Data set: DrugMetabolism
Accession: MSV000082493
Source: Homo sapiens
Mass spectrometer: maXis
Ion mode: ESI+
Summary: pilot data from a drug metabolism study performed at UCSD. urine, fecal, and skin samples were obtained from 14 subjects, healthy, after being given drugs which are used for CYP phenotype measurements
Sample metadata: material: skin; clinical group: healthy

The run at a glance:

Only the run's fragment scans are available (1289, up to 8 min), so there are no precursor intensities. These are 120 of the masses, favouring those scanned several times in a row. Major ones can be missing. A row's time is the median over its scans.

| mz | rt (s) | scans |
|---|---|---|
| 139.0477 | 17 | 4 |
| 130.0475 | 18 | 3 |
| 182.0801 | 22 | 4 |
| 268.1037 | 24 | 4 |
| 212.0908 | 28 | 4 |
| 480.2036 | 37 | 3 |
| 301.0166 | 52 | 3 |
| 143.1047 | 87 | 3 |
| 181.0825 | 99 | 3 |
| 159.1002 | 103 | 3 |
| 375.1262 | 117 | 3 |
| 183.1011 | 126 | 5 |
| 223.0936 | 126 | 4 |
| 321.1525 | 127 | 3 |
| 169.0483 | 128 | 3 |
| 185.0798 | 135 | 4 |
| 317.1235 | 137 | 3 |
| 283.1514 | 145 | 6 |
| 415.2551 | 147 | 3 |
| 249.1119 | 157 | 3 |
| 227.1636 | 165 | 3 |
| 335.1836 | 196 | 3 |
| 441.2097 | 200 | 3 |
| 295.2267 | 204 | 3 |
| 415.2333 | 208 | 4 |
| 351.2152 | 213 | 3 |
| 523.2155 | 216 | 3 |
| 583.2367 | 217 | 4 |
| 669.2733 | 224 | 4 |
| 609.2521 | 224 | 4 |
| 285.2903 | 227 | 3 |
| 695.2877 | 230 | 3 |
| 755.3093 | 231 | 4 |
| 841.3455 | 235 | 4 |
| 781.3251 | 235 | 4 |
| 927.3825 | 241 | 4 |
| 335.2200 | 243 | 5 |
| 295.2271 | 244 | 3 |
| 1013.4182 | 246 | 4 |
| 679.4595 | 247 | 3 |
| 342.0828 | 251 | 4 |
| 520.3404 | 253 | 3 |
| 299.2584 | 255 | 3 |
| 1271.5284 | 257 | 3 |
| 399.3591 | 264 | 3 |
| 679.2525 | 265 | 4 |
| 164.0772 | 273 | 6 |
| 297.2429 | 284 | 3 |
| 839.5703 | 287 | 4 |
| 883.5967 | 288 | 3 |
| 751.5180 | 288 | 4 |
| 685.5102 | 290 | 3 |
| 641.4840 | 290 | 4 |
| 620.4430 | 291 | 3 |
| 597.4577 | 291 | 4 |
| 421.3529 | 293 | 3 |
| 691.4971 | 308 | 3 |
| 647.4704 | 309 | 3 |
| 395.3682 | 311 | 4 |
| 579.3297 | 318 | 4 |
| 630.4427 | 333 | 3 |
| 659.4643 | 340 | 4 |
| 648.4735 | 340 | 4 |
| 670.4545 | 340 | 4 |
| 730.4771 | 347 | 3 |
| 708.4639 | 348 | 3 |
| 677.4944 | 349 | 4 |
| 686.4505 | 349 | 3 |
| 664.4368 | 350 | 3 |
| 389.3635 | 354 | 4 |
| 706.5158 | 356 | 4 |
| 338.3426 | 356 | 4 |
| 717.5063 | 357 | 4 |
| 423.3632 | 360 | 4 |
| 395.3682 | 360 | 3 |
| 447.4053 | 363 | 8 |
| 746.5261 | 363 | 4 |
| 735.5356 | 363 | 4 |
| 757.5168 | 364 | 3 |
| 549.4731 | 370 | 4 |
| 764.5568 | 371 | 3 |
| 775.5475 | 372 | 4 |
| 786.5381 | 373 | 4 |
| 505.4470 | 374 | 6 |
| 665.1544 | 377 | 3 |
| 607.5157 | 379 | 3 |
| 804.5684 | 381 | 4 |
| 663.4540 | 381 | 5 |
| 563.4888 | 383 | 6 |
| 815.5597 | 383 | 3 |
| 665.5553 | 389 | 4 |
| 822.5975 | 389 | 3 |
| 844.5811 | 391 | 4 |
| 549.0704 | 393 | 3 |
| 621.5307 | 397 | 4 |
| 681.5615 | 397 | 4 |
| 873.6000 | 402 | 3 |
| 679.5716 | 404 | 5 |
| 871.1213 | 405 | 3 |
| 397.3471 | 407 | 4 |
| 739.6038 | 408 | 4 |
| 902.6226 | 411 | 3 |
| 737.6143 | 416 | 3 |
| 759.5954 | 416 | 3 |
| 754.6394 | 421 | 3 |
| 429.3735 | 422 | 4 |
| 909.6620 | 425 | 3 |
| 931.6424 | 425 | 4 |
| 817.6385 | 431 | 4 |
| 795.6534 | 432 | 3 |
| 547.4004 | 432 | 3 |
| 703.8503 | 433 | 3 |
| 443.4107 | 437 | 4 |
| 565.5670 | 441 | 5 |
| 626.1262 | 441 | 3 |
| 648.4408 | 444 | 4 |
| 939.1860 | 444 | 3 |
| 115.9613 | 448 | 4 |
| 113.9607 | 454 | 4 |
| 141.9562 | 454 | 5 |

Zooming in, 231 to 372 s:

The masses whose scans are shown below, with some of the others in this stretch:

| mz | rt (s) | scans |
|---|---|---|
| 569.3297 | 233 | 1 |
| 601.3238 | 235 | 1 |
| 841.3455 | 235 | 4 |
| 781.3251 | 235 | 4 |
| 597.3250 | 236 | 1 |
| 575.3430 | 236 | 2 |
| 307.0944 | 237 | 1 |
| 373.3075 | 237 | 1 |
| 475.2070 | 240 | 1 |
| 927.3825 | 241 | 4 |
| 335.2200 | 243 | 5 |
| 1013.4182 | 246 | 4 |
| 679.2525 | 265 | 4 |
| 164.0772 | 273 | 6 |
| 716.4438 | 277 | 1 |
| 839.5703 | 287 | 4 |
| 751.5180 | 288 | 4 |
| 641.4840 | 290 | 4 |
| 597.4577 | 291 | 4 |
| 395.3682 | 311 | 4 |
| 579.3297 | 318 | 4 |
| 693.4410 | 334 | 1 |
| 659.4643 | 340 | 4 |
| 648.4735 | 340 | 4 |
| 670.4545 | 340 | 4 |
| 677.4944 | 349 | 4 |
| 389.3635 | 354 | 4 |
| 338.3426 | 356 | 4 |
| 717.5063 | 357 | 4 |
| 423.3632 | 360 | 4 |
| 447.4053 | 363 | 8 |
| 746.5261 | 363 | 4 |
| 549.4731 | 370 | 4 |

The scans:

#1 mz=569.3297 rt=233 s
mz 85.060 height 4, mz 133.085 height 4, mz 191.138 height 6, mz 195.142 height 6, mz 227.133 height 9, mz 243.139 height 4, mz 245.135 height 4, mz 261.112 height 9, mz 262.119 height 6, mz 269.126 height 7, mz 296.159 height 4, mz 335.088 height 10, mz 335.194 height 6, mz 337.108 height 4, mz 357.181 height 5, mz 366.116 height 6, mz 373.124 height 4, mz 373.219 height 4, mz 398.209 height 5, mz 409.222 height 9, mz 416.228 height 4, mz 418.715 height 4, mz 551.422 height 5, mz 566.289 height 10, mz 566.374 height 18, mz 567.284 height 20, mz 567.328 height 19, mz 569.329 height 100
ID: Best ion formula, uncertain: C30H49O10+. This scan alone may not settle the call.

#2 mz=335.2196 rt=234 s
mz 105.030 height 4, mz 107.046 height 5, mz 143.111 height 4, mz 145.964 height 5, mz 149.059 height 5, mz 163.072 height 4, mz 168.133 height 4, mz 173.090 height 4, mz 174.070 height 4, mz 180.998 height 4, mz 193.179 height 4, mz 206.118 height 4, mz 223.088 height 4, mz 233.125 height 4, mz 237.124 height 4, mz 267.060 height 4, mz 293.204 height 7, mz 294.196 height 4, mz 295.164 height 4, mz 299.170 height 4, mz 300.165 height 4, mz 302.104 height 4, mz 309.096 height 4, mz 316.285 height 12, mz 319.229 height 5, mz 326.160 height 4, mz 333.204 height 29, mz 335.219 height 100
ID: Best ion formula, uncertain: C18H32NaO4+. This scan alone may not settle the call.

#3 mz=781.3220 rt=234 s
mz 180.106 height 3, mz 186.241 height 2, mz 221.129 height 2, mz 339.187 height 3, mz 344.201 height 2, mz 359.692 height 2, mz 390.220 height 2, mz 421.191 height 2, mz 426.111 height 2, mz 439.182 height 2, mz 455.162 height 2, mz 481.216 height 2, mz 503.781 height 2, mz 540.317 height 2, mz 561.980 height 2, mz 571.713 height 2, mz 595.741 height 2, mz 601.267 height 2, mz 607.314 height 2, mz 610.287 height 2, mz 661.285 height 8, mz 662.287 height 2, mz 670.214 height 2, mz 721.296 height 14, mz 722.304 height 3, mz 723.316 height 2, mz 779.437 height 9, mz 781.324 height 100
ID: Best ion formula, uncertain: C36H54NaO17+. This scan alone may not settle the call.
Peak assignments:
  439.182 C18H31O12+
  481.216 C26H34NaO7+
  721.296 C34H50NaO15+ (C2H4O2 lost)
  781.324 C36H54NaO17+ (precursor)

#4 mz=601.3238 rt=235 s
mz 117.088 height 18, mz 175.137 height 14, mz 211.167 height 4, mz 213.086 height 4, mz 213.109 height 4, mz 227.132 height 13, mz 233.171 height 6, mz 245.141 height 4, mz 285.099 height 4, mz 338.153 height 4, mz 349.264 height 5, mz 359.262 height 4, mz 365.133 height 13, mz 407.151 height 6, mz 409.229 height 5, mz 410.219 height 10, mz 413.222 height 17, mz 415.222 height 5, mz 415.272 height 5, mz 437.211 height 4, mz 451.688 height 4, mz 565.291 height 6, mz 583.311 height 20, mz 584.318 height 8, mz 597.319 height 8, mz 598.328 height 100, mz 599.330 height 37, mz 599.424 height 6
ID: Best ion formula, uncertain: C34H46N2NaO6+. Another ion of the same compound would help confirm this. Some main peaks are unassigned, so the spectrum may be mixed.

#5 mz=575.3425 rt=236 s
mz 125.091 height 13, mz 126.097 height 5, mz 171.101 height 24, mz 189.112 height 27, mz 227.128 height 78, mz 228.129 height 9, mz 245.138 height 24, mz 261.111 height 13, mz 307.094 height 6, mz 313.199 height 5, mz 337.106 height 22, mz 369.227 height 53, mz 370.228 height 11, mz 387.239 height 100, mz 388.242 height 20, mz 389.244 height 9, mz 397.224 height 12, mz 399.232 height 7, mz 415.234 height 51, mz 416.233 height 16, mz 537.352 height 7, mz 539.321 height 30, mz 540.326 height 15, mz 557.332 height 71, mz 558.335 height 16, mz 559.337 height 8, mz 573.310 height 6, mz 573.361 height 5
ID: Best ion formula, uncertain: C29H51O11+.
Peak assignments:
  171.101 C9H15O3+
  189.112 C9H17O4+
  227.128 C12H19O4+
  245.138 C12H21O5+
  261.111 C15H17O4+
  307.094 C19H15O4+
  313.199 C17H29O5+
  369.227 C20H33O6+
  387.239 C20H35O7+
  397.224 C21H33O7+
  399.232 C21H35O7+
  415.234 C21H35O8+
  539.321 C29H47O9+ (2 H2O lost)
  557.332 C29H49O10+ (H2O lost)

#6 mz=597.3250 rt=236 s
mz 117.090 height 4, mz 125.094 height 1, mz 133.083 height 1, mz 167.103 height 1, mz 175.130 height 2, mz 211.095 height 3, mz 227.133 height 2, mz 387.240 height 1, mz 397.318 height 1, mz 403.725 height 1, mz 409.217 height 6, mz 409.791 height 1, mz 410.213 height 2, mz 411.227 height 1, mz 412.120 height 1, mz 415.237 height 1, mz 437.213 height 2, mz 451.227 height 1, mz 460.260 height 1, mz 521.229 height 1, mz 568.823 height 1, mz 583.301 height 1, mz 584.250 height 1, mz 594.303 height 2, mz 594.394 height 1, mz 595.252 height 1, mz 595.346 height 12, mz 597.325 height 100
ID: Composition C29H50NaO11+; not identified further. This scan alone may not settle the call.
Peak assignments:
  117.090 C6H13O2+
  167.103 C8H16NaO2+
  175.130 C9H19O3+
  437.213 C21H34NaO8+
  451.227 C22H36NaO8+
  583.301 C28H48NaO11+ (CH2 lost)
  597.325 C29H50NaO11+ (precursor)

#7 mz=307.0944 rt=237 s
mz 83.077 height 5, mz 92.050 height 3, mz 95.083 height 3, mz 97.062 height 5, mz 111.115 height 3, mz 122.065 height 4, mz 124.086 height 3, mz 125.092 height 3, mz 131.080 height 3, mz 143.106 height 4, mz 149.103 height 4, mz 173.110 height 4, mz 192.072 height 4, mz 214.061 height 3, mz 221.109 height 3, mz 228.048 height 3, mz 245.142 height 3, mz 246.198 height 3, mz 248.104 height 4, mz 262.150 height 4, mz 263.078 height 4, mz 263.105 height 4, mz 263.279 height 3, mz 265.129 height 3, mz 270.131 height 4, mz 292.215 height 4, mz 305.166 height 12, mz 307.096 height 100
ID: Precursor loses CO2 to 263.105. Low-mass fragments fit 111.115 C8H15+.

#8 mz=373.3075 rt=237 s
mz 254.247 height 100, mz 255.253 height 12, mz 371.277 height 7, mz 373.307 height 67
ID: Tentatively CCCCCCCCCCCCCC(=O)NCCN(CCO)CC(=O)O or a related isomer (C20H40N2O4, [M+H]+).
Peak assignments:
  254.247 C16H32NO+
  373.307 C20H41N2O4+ (precursor)

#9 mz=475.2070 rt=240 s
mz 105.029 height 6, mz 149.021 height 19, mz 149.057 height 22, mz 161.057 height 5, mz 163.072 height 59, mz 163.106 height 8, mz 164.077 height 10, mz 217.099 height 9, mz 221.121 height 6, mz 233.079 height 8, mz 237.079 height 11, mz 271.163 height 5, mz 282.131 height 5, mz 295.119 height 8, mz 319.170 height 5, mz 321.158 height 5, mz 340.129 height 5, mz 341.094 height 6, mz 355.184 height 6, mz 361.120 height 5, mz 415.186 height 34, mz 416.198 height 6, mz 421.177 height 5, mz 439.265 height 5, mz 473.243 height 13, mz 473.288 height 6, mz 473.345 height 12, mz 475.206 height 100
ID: Precursor loses C2H4O2 to 415.186.

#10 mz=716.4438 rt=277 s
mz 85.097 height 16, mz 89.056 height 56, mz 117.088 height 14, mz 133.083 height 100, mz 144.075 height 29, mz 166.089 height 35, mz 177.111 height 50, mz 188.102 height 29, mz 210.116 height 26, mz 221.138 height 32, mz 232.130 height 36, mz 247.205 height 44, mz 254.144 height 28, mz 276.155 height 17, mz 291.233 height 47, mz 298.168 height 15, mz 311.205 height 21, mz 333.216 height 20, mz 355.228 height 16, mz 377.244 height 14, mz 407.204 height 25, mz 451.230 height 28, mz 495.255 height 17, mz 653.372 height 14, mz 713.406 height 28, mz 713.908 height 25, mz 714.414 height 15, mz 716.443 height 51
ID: Low-mass fragments fit 144.075 C5H10N3O2+.

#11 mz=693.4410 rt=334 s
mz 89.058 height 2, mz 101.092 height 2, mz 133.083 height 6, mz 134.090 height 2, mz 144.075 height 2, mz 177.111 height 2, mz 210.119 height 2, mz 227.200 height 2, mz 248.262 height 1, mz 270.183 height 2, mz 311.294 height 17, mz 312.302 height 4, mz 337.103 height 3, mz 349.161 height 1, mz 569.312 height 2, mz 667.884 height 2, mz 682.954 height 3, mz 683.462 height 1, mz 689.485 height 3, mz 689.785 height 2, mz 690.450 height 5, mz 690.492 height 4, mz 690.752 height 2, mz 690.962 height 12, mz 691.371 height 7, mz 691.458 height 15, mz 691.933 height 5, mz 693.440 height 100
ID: Low-mass fragments fit 144.075 C5H10N3O2+, 89.058 C4H9O2+.

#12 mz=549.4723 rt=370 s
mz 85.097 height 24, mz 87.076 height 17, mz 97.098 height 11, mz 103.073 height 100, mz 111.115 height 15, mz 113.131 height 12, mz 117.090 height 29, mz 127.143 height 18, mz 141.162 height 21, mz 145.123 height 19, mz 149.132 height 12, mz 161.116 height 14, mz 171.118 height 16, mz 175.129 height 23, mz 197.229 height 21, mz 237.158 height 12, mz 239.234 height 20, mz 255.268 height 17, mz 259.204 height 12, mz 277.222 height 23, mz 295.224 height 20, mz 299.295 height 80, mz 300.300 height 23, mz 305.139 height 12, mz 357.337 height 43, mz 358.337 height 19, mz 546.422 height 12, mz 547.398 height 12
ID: Low-mass fragments fit 149.132 C11H17+, 141.162 C10H21+, 113.131 C8H17+, 111.115 C8H15+.

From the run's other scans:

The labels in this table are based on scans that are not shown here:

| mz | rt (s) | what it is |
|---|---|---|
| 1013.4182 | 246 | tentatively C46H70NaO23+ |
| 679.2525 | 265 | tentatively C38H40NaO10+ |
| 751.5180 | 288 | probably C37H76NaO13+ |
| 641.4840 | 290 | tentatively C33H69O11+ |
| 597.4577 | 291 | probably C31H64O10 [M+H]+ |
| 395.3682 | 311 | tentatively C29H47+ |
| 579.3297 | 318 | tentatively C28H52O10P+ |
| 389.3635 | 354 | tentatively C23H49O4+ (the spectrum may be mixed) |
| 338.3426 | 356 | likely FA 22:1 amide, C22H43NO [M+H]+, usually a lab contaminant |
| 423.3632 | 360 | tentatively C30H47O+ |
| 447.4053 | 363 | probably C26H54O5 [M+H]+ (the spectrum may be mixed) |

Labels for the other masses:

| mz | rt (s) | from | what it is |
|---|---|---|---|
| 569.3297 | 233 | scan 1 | tentatively C30H49O10+ |
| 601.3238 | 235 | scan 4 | tentatively C34H46N2NaO6+ (the spectrum may be mixed) |
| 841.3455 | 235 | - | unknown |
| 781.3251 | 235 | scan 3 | tentatively C36H54NaO17+ |
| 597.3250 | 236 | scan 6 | probably C29H50NaO11+ |
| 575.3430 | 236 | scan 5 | tentatively C29H51O11+ |
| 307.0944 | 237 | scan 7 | unknown |
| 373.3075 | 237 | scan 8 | tentatively CCCCCCCCCCCCCC(=O)NCCN(CCO)CC(=O)O or an isomer, C20H40N2O4 [M+H]+, usually a lab contaminant |
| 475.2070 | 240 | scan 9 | unknown |
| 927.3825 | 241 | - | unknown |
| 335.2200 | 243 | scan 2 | tentatively C18H32NaO4+ |
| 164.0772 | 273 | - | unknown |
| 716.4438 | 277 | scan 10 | unknown |
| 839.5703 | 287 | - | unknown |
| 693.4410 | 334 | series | probably a PEG-type polymer or detergent, in a series 44.026 Da apart in neutral mass |
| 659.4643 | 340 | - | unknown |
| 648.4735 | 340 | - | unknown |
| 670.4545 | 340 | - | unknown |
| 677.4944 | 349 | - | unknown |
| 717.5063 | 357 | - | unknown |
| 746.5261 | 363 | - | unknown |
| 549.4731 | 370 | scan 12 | unknown |